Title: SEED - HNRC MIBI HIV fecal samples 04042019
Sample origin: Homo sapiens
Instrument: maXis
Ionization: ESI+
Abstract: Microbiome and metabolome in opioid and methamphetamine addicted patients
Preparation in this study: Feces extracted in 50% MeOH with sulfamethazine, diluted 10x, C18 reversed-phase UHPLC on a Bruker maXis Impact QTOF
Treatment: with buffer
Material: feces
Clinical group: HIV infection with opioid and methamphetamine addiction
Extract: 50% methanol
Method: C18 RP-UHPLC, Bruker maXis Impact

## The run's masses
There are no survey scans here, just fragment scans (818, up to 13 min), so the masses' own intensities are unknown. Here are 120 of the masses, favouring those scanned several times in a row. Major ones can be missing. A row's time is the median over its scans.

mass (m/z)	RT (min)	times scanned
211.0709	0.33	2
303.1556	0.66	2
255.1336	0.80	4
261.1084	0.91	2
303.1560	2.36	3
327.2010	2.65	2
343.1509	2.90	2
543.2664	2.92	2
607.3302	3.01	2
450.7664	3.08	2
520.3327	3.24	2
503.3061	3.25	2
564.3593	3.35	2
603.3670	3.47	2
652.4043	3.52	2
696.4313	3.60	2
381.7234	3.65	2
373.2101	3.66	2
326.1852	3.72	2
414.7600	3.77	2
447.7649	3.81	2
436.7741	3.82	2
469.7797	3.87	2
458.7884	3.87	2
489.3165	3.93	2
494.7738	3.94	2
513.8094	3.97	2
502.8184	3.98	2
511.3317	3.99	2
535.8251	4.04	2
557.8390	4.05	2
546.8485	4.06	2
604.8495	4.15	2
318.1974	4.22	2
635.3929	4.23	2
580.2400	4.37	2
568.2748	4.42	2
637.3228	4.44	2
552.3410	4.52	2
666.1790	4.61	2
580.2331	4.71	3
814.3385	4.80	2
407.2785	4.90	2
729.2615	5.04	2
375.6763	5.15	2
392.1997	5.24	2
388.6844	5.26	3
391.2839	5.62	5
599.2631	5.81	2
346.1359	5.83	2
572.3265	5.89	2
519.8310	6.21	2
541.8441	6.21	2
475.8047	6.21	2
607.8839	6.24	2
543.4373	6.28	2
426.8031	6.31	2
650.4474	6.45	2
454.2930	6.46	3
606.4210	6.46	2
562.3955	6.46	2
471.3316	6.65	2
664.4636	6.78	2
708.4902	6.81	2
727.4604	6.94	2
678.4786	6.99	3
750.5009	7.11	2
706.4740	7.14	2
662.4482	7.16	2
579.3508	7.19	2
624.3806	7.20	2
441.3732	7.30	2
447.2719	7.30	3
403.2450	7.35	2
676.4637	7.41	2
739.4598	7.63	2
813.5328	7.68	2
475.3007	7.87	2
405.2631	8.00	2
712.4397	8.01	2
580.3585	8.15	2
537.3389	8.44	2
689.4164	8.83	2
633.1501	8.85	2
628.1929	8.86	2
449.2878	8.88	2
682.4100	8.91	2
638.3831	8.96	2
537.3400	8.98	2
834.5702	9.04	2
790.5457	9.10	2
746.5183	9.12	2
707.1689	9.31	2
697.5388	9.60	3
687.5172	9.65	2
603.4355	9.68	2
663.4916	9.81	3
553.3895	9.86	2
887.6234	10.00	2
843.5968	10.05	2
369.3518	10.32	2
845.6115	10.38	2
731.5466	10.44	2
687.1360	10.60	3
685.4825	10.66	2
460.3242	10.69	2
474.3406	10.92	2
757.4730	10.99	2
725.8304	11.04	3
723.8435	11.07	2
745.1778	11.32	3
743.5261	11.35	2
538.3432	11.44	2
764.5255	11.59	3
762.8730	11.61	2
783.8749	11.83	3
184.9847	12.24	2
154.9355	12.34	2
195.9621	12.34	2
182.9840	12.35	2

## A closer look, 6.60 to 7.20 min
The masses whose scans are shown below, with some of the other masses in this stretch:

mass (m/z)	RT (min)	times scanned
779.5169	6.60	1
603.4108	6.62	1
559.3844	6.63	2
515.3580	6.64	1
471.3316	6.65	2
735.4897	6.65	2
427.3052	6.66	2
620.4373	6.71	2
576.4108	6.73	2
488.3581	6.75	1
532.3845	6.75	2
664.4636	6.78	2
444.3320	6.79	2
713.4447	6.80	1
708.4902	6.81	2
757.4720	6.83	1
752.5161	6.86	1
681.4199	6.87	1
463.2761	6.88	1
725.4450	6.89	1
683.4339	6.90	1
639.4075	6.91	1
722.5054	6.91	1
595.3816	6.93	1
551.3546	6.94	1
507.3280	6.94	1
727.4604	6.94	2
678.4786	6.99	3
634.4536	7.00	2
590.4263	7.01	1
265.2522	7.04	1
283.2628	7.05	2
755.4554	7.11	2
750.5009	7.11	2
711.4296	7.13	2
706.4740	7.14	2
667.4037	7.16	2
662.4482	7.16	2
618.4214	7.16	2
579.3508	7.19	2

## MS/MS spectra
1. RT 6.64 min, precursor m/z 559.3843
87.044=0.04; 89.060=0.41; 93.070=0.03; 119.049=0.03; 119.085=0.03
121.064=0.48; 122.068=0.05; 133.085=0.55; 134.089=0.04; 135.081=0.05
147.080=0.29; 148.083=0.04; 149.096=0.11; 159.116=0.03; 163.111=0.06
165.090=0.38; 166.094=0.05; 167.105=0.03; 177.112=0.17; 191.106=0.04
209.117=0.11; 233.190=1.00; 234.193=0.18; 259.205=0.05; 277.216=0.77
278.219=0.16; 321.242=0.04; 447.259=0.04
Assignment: Ion C30H55O9+, likely [M+H]+ of C30H54O9; structure open. Estimated probability 0.93.
Peak formulas, by exact mass: 87.044: C4H7O2+ | 89.060: C4H9O2+ | 121.064: C8H9O+ | 133.085: C6H13O3+ | 135.081: C9H11O+ | 147.080: C10H11O+ | 149.096: C10H13O+ | 163.111: C11H15O+ | 165.090: C10H13O2+ | 177.112: C8H17O4+ | 209.117: C12H17O3+ | 233.190: C16H25O+ | 259.205: C18H27O+ | 277.216: C18H29O2+ | 447.259: C22H39O9+
Ranked candidates for C30H54O9 [M+H]+: 0.38 Anapoe-X-114, CC(C)(C)CC(C)(C)c1ccc(OCCOCCOCCOCCOCCOCCOCCOCCO)cc1 | 0.15 CCCCCCCCc1ccc(OCCOCCOCCOCCOCCOCCOCCOCCO)cc1 | 0.47 something else

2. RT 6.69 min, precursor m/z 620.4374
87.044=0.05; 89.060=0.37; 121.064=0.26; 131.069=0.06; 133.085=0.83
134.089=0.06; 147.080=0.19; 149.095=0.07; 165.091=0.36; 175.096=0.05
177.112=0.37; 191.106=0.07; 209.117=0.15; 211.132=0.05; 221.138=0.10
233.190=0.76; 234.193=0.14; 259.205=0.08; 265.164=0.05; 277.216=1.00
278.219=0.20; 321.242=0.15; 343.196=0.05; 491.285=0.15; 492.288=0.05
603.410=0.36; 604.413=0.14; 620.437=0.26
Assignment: Ion C32H62NO10+, likely [M+NH4]+ of C32H58O10; structure open. Estimated probability 0.97. Class: Benzene and substituted derivatives.
Peak formulas, by exact mass: 87.044: C4H7O2+ | 89.060: C4H9O2+ | 121.064: C8H9O+ | 131.069: C6H11O3+ | 133.085: C6H13O3+ | 147.080: C10H11O+ | 149.095: C10H13O+ | 165.091: C10H13O2+ | 175.096: C8H15O4+ | 177.112: C8H17O4+ | 191.106: C12H15O2+ | 209.117: C12H17O3+ | 211.132: C12H19O3+ | 221.138: C10H21O5+ | 233.190: C16H25O+ | 259.205: C18H27O+ | 265.164: C12H25O6+ | 277.216: C18H29O2+ | 321.242: C20H33O3+ | 343.196: C14H31O9+ | 491.285: C24H43O10+ | 603.410: C32H59O10+ | 620.437: C32H62NO10+ (precursor)
Ranked candidates for C32H58O10 [M+NH4]+: 0.44 Igepal CA, CC(C)(C)CC(C)(C)c1ccc(OCCOCCOCCOCCOCCOCCOCCOCCOCCO)cc1 | 0.14 CCCCCCCCc1ccc(OCCOCCOCCOCCOCCOCCOCCOCCOCCO)cc1 | 0.42 something else

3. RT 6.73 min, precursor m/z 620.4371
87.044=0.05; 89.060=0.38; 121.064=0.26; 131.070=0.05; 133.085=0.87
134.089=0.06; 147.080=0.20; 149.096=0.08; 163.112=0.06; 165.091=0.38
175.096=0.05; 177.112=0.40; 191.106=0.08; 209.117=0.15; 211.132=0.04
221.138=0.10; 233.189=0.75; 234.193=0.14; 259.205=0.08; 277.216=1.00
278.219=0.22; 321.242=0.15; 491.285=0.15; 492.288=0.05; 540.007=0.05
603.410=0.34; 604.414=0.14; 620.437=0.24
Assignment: Ion C32H62NO10+, likely [M+NH4]+ of C32H58O10; structure open. Estimated probability 0.97. Class: Benzene and substituted derivatives.
Peak formulas, by exact mass: 87.044: C4H7O2+ | 89.060: C4H9O2+ | 121.064: C8H9O+ | 131.070: C6H11O3+ | 133.085: C6H13O3+ | 147.080: C10H11O+ | 149.096: C10H13O+ | 163.112: C11H15O+ | 165.091: C10H13O2+ | 175.096: C8H15O4+ | 177.112: C8H17O4+ | 191.106: C12H15O2+ | 209.117: C12H17O3+ | 211.132: C12H19O3+ | 221.138: C10H21O5+ | 233.189: C16H25O+ | 259.205: C18H27O+ | 277.216: C18H29O2+ | 321.242: C20H33O3+ | 491.285: C24H43O10+ | 603.410: C32H59O10+ | 620.437: C32H62NO10+ (precursor)
Ranked candidates for C32H58O10 [M+NH4]+: 0.44 Igepal CA, CC(C)(C)CC(C)(C)c1ccc(OCCOCCOCCOCCOCCOCCOCCOCCOCCO)cc1 | 0.14 CCCCCCCCc1ccc(OCCOCCOCCOCCOCCOCCOCCOCCOCCO)cc1 | 0.42 something else

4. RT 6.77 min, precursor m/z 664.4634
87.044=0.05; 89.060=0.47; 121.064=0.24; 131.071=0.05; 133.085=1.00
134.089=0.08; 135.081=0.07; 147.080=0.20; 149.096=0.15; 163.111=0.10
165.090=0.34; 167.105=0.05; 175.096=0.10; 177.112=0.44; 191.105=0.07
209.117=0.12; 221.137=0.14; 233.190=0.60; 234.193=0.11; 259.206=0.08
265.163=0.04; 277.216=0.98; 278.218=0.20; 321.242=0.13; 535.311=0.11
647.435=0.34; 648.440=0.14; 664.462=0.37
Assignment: Ion C34H66NO11+, likely [M+NH4]+ of C34H62O11; structure open. Estimated probability 0.95.
Peak formulas, by exact mass: 87.044: C4H7O2+ | 89.060: C4H9O2+ | 121.064: C8H9O+ | 133.085: C6H13O3+ | 135.081: C9H11O+ | 147.080: C10H11O+ | 149.096: C10H13O+ | 163.111: C11H15O+ | 165.090: C10H13O2+ | 167.105: C10H15O2+ | 175.096: C8H15O4+ | 177.112: C8H17O4+ | 191.105: C12H15O2+ | 209.117: C12H17O3+ | 221.137: C10H21O5+ | 233.190: C16H25O+ | 259.206: C18H27O+ | 265.163: C12H25O6+ | 277.216: C18H29O2+ | 321.242: C20H33O3+ | 535.311: C26H47O11+ | 647.435: C34H63O11+ | 664.462: C34H66NO11+ (precursor)
Ranked candidates for C34H62O11 [M+NH4]+: 0.47 Oxtoxynol-10, CC(C)(C)CC(C)(C)c1ccc(OCCOCCOCCOCCOCCOCCOCCOCCOCCOCCO)cc1 | 0.09 CCCCCCCCc1ccc(OCCOCCOCCOCCOCCOCCOCCOCCOCCOCCO)cc1 | 0.03 CCCCCC(C)(C)c1ccc(OCCOCCOCCOCCOCCOCCOCCOCCOCCOCCO)cc1 | 0.41 something else

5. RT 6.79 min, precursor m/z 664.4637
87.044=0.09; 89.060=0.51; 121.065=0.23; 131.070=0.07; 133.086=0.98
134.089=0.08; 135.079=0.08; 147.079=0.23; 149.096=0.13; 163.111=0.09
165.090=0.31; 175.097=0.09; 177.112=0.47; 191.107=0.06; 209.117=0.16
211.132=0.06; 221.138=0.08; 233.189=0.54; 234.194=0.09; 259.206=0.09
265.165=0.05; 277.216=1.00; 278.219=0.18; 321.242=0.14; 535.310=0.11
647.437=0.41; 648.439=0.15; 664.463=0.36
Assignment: Ion C34H66NO11+, likely [M+NH4]+ of C34H62O11; structure open. Estimated probability 0.95.
Peak formulas, by exact mass: 87.044: C4H7O2+ | 89.060: C4H9O2+ | 121.065: C8H9O+ | 131.070: C6H11O3+ | 133.086: C6H13O3+ | 147.079: C10H11O+ | 149.096: C10H13O+ | 163.111: C11H15O+ | 165.090: C10H13O2+ | 177.112: C8H17O4+ | 191.107: C12H15O2+ | 209.117: C12H17O3+ | 211.132: C12H19O3+ | 221.138: C10H21O5+ | 233.189: C16H25O+ | 259.206: C18H27O+ | 265.165: C12H25O6+ | 277.216: C18H29O2+ | 321.242: C20H33O3+ | 535.310: C26H47O11+ | 647.437: C34H63O11+ | 664.463: C34H66NO11+ (precursor)
Ranked candidates for C34H62O11 [M+NH4]+: 0.47 Oxtoxynol-10, CC(C)(C)CC(C)(C)c1ccc(OCCOCCOCCOCCOCCOCCOCCOCCOCCOCCO)cc1 | 0.09 CCCCCCCCc1ccc(OCCOCCOCCOCCOCCOCCOCCOCCOCCOCCO)cc1 | 0.03 CCCCCC(C)(C)c1ccc(OCCOCCOCCOCCOCCOCCOCCOCCOCCOCCO)cc1 | 0.41 something else

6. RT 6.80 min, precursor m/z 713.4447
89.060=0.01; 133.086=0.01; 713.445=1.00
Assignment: Ion C36H66NaO12+, likely [M+Na]+ of C36H66O12; structure open. Another ion of the same compound would help confirm this. Estimated probability 0.90.
Peak formulas, by exact mass: 89.060: C4H9O2+ | 133.086: C6H13O3+ | 713.445: C36H66NaO12+ (precursor)

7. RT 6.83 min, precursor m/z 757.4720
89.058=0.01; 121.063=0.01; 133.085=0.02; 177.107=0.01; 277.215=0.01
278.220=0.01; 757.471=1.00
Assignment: Ion C38H70NaO13+, likely [M+Na]+ of C38H70O13; structure open. Another ion of the same compound would help confirm this. Estimated probability 0.92.
Peak formulas, by exact mass: 121.063: C6H10NaO+ | 133.085: C6H13O3+ | 277.215: C18H29O2+ | 757.471: C38H70NaO13+ (precursor)

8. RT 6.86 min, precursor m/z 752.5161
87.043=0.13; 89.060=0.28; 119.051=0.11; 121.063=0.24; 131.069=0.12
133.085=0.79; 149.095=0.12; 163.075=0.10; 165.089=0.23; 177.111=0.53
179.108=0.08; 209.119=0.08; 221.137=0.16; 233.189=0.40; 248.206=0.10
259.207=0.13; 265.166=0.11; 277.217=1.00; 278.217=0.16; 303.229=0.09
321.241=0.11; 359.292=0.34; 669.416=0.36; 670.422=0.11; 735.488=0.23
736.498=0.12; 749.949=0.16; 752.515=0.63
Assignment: Elutes with scan 7, and the two masses fit one molecule, C38H70O13, as [M+Na]+ there and [M+NH4]+ here. [M+NH4]+ of C38H70O13; a weak lead is CC(C)(C)CC(C)(C)c1ccc(OCCOCCOCCOCCOCCOCCOCCOCCOCCOCCOCCOCCO)cc1 or something close to it. Estimated probability 0.52.
Peak formulas, by exact mass: 87.043: C4H7O2+ | 89.060: C4H9O2+ | 131.069: C6H11O3+ | 133.085: C6H13O3+ | 149.095: C10H13O+ | 163.075: C10H11O2+ | 177.111: C8H17O4+ | 221.137: C10H21O5+ | 233.189: C16H25O+ | 265.166: C15H23NO3+• | 277.217: C18H29O2+ | 321.241: C20H33O3+ | 359.292: C24H39O2+ | 735.488: C38H71O13+ | 752.515: C38H74NO13+ (precursor)
Ranked candidates for C38H70O13 [M+NH4]+: 0.45 CC(C)(C)CC(C)(C)c1ccc(OCCOCCOCCOCCOCCOCCOCCOCCOCCOCCOCCOCCO)cc1 | 0.12 CCCCCCCCc1ccc(OCCOCCOCCOCCOCCOCCOCCOCCOCCOCCOCCOCCO)cc1 | 0.43 something else

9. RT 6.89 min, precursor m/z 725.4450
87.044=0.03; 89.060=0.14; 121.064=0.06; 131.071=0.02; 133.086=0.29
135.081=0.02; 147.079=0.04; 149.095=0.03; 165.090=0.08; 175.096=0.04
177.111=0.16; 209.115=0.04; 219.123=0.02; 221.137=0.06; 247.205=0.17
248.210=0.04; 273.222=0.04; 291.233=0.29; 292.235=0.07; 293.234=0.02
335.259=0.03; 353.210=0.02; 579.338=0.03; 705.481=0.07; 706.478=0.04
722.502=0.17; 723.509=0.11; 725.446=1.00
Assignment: By mass alone: 133.086 C6H13O3+, 121.064 C8H9O+, 89.060 C4H9O2+, 87.044 C4H7O2+.

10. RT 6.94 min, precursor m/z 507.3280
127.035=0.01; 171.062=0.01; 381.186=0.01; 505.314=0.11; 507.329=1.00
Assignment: Ion formula probably C27H48NaO7+. Another ion of the same compound would help confirm this.

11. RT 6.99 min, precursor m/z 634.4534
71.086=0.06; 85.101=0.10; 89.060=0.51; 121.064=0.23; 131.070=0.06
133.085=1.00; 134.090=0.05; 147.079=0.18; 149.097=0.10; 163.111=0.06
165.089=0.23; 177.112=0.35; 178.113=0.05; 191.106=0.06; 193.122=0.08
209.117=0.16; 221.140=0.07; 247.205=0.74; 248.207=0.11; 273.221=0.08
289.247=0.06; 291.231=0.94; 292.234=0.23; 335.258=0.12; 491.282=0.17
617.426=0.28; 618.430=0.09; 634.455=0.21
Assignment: C33H60O10, [M+NH4]+: Nonoxynol-9 or an isomer (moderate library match). C(COCCOCCOCCOCCOCCOCCOCCOc1ccc(CCCCCCCCC)cc1)OCCO. Class: Benzenoids / Phenol ethers.
Peak formulas, by exact mass: 71.086: C5H11+ | 85.101: C6H13+ | 89.060: C4H9O2+ | 121.064: C8H9O+ | 131.070: C6H11O3+ | 133.085: C6H13O3+ | 147.079: C10H11O+ | 163.111: C11H15O+ | 177.112: C8H17O4+ | 191.106: C12H15O2+ | 193.122: C12H17O2+ | 209.117: C12H17O3+ | 247.205: C17H27O+ | 273.221: C19H29O+ | 291.231: C19H31O2+ | 335.258: C21H35O3+ | 491.282: C24H43O10+ | 617.426: C33H61O10+ | 634.455: C33H64NO10+ (precursor)

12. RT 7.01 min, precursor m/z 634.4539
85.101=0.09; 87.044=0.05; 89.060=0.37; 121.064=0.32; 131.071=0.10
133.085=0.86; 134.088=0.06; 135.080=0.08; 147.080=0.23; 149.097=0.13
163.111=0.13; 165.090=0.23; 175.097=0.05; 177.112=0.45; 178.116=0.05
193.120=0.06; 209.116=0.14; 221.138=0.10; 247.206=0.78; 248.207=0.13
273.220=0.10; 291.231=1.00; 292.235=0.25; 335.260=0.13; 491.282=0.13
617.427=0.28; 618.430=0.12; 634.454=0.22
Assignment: C33H60O10, [M+NH4]+: Nonoxynol-9 or an isomer (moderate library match). CCCCCCCCCc1ccc(OCCOCCOCCOCCOCCOCCOCCOCCOCCO)cc1. Compound class: Benzenoids > Phenol ethers.
Peak formulas, by exact mass: 85.101: C6H13+ | 87.044: C4H7O2+ | 89.060: C4H9O2+ | 121.064: C8H9O+ | 131.071: C6H11O3+ | 133.085: C6H13O3+ | 135.080: C9H11O+ | 147.080: C10H11O+ | 163.111: C11H15O+ | 165.090: C10H13O2+ | 175.097: C8H15O4+ | 177.112: C8H17O4+ | 209.116: C12H17O3+ | 221.138: C10H21O5+ | 247.206: C17H27O+ | 273.220: C19H29O+ | 291.231: C19H31O2+ | 335.260: C24H33N+• | 491.282: C24H43O10+ | 634.454: C33H64NO10+ (precursor)

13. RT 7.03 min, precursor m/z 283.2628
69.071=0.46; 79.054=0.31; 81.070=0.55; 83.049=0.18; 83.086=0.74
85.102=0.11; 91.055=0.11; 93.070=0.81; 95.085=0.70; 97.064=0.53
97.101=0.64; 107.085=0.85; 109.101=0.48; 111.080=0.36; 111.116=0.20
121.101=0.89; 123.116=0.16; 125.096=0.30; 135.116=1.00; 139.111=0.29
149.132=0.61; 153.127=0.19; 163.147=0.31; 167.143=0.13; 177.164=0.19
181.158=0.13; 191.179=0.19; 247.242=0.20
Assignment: Composition C18H35O2+; not identified further. Estimated probability 1.00. Class: Fatty Acyls.
Peak formulas, by exact mass: 69.071: C5H9+ | 79.054: C6H7+ | 81.070: C6H9+ | 83.049: C5H7O+ | 83.086: C6H11+ | 85.102: C6H13+ | 91.055: C7H7+ | 93.070: C7H9+ | 95.085: C7H11+ | 97.064: C6H9O+ | 97.101: C7H13+ | 107.085: C8H11+ | 109.101: C8H13+ | 111.080: C7H11O+ | 111.116: C8H15+ | 121.101: C9H13+ | 123.116: C9H15+ | 125.096: C8H13O+ | 135.116: C10H15+ | 139.111: C9H15O+ | 149.132: C11H17+ | 153.127: C10H17O+ | 167.143: C11H19O+ | 181.158: C12H21O+ | 247.242: C18H31+

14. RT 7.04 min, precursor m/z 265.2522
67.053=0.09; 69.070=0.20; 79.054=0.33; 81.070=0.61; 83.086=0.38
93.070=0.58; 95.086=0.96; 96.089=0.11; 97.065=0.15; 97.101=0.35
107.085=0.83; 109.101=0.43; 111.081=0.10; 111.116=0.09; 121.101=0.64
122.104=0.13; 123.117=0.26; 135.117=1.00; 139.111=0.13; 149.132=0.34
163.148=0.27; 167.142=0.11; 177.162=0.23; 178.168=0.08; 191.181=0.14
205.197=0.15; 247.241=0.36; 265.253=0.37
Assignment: Composition C18H33O+; not identified further. Estimated probability 1.00.
Peak formulas, by exact mass: 69.070: C5H9+ | 79.054: C6H7+ | 81.070: C6H9+ | 93.070: C7H9+ | 95.086: C7H11+ | 97.065: C6H9O+ | 97.101: C7H13+ | 107.085: C8H11+ | 109.101: C8H13+ | 111.116: C8H15+ | 121.101: C9H13+ | 123.117: C9H15+ | 135.117: C10H15+ | 139.111: C9H15O+ | 149.132: C11H17+ | 163.148: C12H19+ | 167.142: C11H19O+ | 177.162: C13H21+ | 247.241: C18H31+ | 265.253: C18H33O+ (precursor)

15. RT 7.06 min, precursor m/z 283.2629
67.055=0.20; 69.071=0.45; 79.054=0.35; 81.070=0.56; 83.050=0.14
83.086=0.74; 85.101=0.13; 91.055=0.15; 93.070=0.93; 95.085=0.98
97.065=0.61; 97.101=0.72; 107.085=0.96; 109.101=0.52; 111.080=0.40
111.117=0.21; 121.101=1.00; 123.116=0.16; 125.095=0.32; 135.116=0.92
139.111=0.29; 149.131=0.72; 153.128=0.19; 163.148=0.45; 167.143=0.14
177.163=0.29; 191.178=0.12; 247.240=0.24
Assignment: Composition C18H35O2+; not identified further. Estimated probability 1.00. Class: Fatty Acyls.
Peak formulas, by exact mass: 67.055: C5H7+ | 69.071: C5H9+ | 79.054: C6H7+ | 81.070: C6H9+ | 83.086: C6H11+ | 85.101: C6H13+ | 91.055: C7H7+ | 93.070: C7H9+ | 95.085: C7H11+ | 97.065: C6H9O+ | 97.101: C7H13+ | 107.085: C8H11+ | 109.101: C8H13+ | 111.080: C7H11O+ | 111.117: C8H15+ | 121.101: C9H13+ | 123.116: C9H15+ | 125.095: C8H13O+ | 135.116: C10H15+ | 139.111: C9H15O+ | 149.131: C11H17+ | 153.128: C10H17O+ | 167.143: C11H19O+ | 247.240: C18H31+

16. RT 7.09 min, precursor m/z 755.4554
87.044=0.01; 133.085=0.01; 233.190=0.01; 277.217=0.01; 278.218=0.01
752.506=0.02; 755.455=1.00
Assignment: Ion C38H68NaO13+, likely [M+Na]+ of C38H68O13; structure open. Another ion of the same compound would help confirm this. Estimated probability 0.88.
Peak formulas, by exact mass: 87.044: C4H7O2+ | 133.085: C6H13O3+ | 233.190: C16H25O+ | 277.217: C18H29O2+ | 755.455: C38H68NaO13+ (precursor)

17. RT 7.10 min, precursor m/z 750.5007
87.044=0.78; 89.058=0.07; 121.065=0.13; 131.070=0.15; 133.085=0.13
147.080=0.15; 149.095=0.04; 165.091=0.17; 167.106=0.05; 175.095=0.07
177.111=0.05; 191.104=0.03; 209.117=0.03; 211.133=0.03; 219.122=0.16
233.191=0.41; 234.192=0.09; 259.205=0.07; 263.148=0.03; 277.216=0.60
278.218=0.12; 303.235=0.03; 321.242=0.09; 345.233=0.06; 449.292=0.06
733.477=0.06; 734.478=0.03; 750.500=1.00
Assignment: Appears at about the same time as scan 16, and together they fit one molecule, C38H68O13, as [M+Na]+ there and [M+NH4]+ here. [M+NH4]+ of C38H68O13; a weak lead is CCCCCCCCc1ccc(OCCOCCOCCOCCOCCOCCOCCOCCOCCOCCOCCOC(C)=O)cc1 or something close to it. Estimated probability 0.51.
Peak formulas, by exact mass: 87.044: C4H7O2+ | 121.065: C8H9O+ | 131.070: C6H11O3+ | 133.085: C6H13O3+ | 147.080: C10H11O+ | 149.095: C10H13O+ | 165.091: C10H13O2+ | 167.106: C10H15O2+ | 175.095: C8H15O4+ | 177.111: C8H17O4+ | 209.117: C12H17O3+ | 211.133: C12H19O3+ | 219.122: C10H19O5+ | 233.191: C16H25O+ | 259.205: C18H27O+ | 263.148: C12H23O6+ | 277.216: C18H29O2+ | 321.242: C20H33O3+ | 750.500: C38H72NO13+ (precursor)

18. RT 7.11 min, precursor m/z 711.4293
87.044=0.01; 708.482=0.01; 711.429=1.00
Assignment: Ion formula probably C36H64NaO12+. Another ion of the same compound would help confirm this. Estimated probability 0.70.
Peak formulas, by exact mass: 87.044: C4H7O2+ | 711.429: C36H64NaO12+ (precursor)

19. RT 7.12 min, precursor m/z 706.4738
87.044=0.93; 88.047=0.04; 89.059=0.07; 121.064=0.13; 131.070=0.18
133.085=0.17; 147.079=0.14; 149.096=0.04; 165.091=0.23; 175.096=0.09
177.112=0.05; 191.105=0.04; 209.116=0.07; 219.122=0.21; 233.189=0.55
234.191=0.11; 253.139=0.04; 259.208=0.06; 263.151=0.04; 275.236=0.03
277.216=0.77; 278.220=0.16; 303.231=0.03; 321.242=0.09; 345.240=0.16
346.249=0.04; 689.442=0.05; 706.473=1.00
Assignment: Ion C36H68NO12+, likely [M+NH4]+ of C36H64O12; structure open. Estimated probability 0.98.
Peak formulas, by exact mass: 87.044: C4H7O2+ | 89.059: C4H9O2+ | 121.064: C8H9O+ | 131.070: C6H11O3+ | 133.085: C6H13O3+ | 147.079: C10H11O+ | 149.096: C10H13O+ | 165.091: C10H13O2+ | 175.096: C8H15O4+ | 177.112: C8H17O4+ | 191.105: C12H15O2+ | 209.116: C12H17O3+ | 219.122: C10H19O5+ | 233.189: C16H25O+ | 277.216: C18H29O2+ | 321.242: C20H33O3+ | 345.240: C22H33O3+ | 689.442: C36H65O12+ | 706.473: C36H68NO12+ (precursor)
Ranked candidates for C36H64O12 [M+NH4]+: 0.20 CCCCCCCCc1ccc(OCCOCCOCCOCCOCCOCCOCCOCCOCCOCCOC(C)=O)cc1 | 0.13 CC(=O)OCCOCCOCCOCCOCCOCCOCCOCCOCCOCCOc1ccc(C(C)(C)CC(C)(C)C)cc1 (in silico) | 0.67 something else

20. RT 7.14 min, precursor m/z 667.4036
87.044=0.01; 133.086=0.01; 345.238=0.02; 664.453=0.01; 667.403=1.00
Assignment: [M+Na]+ of C34H60O11; a weak lead is CCCCCCCCc1ccc(OCCOCCOCCOCCOCCOCCOCCOCCOCCOC(C)=O)cc1 or something close to it. Another ion of the same compound would help confirm this. Estimated probability 0.51.
Peak formulas, by exact mass: 87.044: C4H7O2+ | 133.086: C6H13O3+ | 345.238: C20H34NaO3+ | 667.403: C34H60NaO11+ (precursor)

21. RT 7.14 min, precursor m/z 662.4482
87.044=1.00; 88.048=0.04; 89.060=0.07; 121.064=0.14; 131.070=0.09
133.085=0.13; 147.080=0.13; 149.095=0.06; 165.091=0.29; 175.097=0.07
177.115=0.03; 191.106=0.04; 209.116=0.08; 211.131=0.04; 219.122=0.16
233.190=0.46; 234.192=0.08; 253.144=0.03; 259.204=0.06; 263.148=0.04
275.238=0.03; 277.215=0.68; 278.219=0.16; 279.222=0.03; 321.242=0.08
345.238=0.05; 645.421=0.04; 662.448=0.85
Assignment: Appears at about the same time as scan 20, and together they fit one molecule, C34H60O11, as [M+Na]+ there and [M+NH4]+ here. [M+NH4]+ of C34H60O11; a weak lead is CCCCCCCCc1ccc(OCCOCCOCCOCCOCCOCCOCCOCCOCCOC(C)=O)cc1 or something close to it. Estimated probability 0.52.
Peak formulas, by exact mass: 87.044: C4H7O2+ | 89.060: C4H9O2+ | 121.064: C8H9O+ | 131.070: C6H11O3+ | 133.085: C6H13O3+ | 147.080: C10H11O+ | 149.095: C10H13O+ | 165.091: C10H13O2+ | 175.097: C8H15O4+ | 209.116: C12H17O3+ | 219.122: C10H19O5+ | 233.190: C16H25O+ | 259.204: C18H27O+ | 277.215: C18H29O2+ | 321.242: C20H33O3+ | 645.421: C34H61O11+ | 662.448: C34H64NO11+ (precursor)
Ranked candidates for C34H60O11 [M+NH4]+: 0.22 CCCCCCCCc1ccc(OCCOCCOCCOCCOCCOCCOCCOCCOCCOC(C)=O)cc1 | 0.06 CC(=O)OCCOCCOCCOCCOCCOCCOCCOCCOCCOc1ccc(C(C)(C)CC(C)(C)C)cc1 (in silico) | 0.72 something else

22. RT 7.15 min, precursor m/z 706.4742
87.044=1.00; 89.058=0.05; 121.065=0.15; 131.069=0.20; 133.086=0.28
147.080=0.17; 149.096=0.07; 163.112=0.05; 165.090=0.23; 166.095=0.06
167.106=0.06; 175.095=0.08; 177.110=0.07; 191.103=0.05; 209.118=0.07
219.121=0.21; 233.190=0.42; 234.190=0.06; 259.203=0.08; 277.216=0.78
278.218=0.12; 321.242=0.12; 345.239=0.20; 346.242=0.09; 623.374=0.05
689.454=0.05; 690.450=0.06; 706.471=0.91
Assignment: Ion C36H68NO12+, likely [M+NH4]+ of C36H64O12; structure open. Estimated probability 0.97.
Peak formulas, by exact mass: 87.044: C4H7O2+ | 121.065: C8H9O+ | 131.069: C6H11O3+ | 133.086: C6H13O3+ | 147.080: C10H11O+ | 149.096: C10H13O+ | 163.112: C11H15O+ | 165.090: C10H13O2+ | 167.106: C10H15O2+ | 219.121: C10H19O5+ | 233.190: C16H25O+ | 277.216: C18H29O2+ | 321.242: C20H33O3+ | 706.471: C36H68NO12+ (precursor)
Ranked candidates for C36H64O12 [M+NH4]+: 0.20 CCCCCCCCc1ccc(OCCOCCOCCOCCOCCOCCOCCOCCOCCOCCOC(C)=O)cc1 | 0.13 CC(=O)OCCOCCOCCOCCOCCOCCOCCOCCOCCOCCOc1ccc(C(C)(C)CC(C)(C)C)cc1 (in silico) | 0.67 something else

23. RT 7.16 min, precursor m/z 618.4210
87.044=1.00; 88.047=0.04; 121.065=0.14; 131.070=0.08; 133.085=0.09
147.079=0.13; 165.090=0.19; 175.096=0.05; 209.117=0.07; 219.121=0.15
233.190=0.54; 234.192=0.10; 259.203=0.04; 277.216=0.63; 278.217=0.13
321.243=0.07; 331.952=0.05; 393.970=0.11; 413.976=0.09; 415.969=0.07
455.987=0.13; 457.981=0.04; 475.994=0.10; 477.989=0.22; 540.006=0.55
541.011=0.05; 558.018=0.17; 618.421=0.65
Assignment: [M+NH4]+ of C32H56O10; a weak lead is CCCCCCCCc1ccc(OCCOCCOCCOCCOCCOCCOCCOCCOC(C)=O)cc1 or something close to it. Estimated probability 0.51.
Peak formulas, by exact mass: 87.044: C4H7O2+ | 121.065: C8H9O+ | 131.070: C6H11O3+ | 133.085: C6H13O3+ | 147.079: C10H11O+ | 165.090: C10H13O2+ | 175.096: C8H15O4+ | 209.117: C12H17O3+ | 219.121: C10H19O5+ | 233.190: C16H25O+ | 277.216: C18H29O2+ | 321.243: C20H33O3+ | 618.421: C32H60NO10+ (precursor)
Ranked candidates for C32H56O10 [M+NH4]+: 0.28 CCCCCCCCc1ccc(OCCOCCOCCOCCOCCOCCOCCOCCOC(C)=O)cc1 | 0.11 CC(=O)OCCOCCOCCOCCOCCOCCOCCOCCOc1ccc(C(C)(C)CC(C)(C)C)cc1 (in silico) | 0.61 something else

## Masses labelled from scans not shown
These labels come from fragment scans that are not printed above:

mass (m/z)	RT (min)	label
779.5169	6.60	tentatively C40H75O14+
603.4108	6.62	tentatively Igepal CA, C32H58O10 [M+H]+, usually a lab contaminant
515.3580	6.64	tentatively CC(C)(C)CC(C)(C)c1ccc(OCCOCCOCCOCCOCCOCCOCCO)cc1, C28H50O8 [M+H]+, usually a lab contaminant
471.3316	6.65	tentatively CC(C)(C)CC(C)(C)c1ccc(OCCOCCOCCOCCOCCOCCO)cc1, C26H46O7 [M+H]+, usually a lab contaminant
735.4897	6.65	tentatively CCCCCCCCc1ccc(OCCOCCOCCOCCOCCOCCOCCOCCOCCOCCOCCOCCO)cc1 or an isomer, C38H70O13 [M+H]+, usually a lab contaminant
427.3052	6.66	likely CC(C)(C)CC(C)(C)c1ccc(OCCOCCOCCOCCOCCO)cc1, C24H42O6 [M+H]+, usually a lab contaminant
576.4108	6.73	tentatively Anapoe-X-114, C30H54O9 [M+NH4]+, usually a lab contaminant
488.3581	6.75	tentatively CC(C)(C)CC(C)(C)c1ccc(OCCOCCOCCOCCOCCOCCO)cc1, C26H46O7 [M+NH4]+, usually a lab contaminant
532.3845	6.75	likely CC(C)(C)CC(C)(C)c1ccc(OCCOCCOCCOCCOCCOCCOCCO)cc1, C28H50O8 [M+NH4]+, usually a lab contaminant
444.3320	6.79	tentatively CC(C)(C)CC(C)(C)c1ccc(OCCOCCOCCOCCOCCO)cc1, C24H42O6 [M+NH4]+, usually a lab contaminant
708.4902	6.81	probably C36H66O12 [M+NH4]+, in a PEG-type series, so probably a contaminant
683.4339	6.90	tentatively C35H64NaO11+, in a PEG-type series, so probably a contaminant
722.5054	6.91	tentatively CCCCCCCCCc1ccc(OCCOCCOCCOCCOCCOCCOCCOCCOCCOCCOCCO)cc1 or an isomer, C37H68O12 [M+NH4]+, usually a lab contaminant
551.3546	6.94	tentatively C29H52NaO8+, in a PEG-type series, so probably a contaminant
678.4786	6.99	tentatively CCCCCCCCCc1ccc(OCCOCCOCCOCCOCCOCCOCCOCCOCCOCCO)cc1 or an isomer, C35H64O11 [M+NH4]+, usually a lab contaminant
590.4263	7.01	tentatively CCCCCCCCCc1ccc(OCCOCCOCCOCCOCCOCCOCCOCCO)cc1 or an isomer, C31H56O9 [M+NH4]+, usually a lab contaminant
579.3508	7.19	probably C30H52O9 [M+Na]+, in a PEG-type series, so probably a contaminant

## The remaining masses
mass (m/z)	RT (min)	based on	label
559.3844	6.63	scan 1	probably C30H54O9 [M+H]+, in a PEG-type series, so probably a contaminant
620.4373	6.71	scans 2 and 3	probably C32H58O10 [M+NH4]+, in a PEG-type series, so probably a contaminant
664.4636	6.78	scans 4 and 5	probably C34H62O11 [M+NH4]+, in a PEG-type series, so probably a contaminant
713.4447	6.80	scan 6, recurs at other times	probably C36H66O12 [M+Na]+ (perhaps background, or a peak's tail)
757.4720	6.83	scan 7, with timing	probably [M+Na]+ of the molecule that gives 752.5161 (C38H70O13), usually a lab contaminant
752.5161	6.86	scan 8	tentatively CC(C)(C)CC(C)(C)c1ccc(OCCOCCOCCOCCOCCOCCOCCOCCOCCOCCOCCOCCO)cc1 or an isomer, C38H70O13 [M+NH4]+, usually a lab contaminant
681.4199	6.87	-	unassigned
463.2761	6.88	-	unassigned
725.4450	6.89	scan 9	unassigned
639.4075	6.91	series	likely a PEG-type polymer or detergent, in a series 44.026 Da apart in neutral mass
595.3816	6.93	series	likely a PEG-type polymer or detergent, in a series 44.026 Da apart in neutral mass
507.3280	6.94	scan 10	tentatively C27H48NaO7+, in a PEG-type series, so probably a contaminant
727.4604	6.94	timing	probably [M+Na]+ of the molecule that gives 722.5054 (C37H68O12), usually a lab contaminant
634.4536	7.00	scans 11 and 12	tentatively Nonoxynol-9 or an isomer, C33H60O10 [M+NH4]+, usually a lab contaminant
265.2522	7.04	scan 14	C18H33O+
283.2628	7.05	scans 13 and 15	C18H35O2+
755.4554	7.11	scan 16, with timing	probably [M+Na]+ of the molecule that gives 750.5009 (C38H68O13), usually a lab contaminant
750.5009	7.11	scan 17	tentatively CCCCCCCCc1ccc(OCCOCCOCCOCCOCCOCCOCCOCCOCCOCCOCCOC(C)=O)cc1 or an isomer, C38H68O13 [M+NH4]+, usually a lab contaminant
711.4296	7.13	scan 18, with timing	probably [M+Na]+ of the molecule that gives 706.4740 (C36H64O12), in a PEG-type series, so probably a contaminant
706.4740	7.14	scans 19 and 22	probably C36H64O12 [M+NH4]+, in a PEG-type series, so probably a contaminant
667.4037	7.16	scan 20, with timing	probably [M+Na]+ of the molecule that gives 662.4482 (C34H60O11), usually a lab contaminant
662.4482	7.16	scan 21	tentatively CCCCCCCCc1ccc(OCCOCCOCCOCCOCCOCCOCCOCCOCCOC(C)=O)cc1 or an isomer, C34H60O11 [M+NH4]+, usually a lab contaminant
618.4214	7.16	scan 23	tentatively CCCCCCCCc1ccc(OCCOCCOCCOCCOCCOCCOCCOCCOC(C)=O)cc1 or an isomer, C32H56O10 [M+NH4]+, usually a lab contaminant

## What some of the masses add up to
- At 6.86 min, 2 masses probably come from one molecule, tentatively CC(C)(C)CC(C)(C)c1ccc(OCCOCCOCCOCCOCCOCCOCCOCCOCCOCCOCCOCCO)cc1 or an isomer (C38H70O13), usually a lab contaminant: 752.5161 [M+NH4]+ and 757.4720 [M+Na]+.
- At 6.91 min, 2 masses probably come from one molecule, tentatively CCCCCCCCCc1ccc(OCCOCCOCCOCCOCCOCCOCCOCCOCCOCCOCCO)cc1 or an isomer (C37H68O12), usually a lab contaminant: 722.5054 [M+NH4]+ and 727.4604 [M+Na]+.
- At 7.11 min, 2 masses probably come from one molecule, tentatively CCCCCCCCc1ccc(OCCOCCOCCOCCOCCOCCOCCOCCOCCOCCOCCOC(C)=O)cc1 or an isomer (C38H68O13), usually a lab contaminant: 750.5009 [M+NH4]+ and 755.4554 [M+Na]+.
- At 7.14 min, 2 masses probably come from one molecule, C36H64O12, in a PEG-type series, so probably a contaminant: 706.4740 [M+NH4]+ and 711.4296 [M+Na]+.
- At 7.16 min, 2 masses probably come from one molecule, tentatively CCCCCCCCc1ccc(OCCOCCOCCOCCOCCOCCOCCOCCOCCOC(C)=O)cc1 or an isomer (C34H60O11), usually a lab contaminant: 662.4482 [M+NH4]+ and 667.4037 [M+Na]+.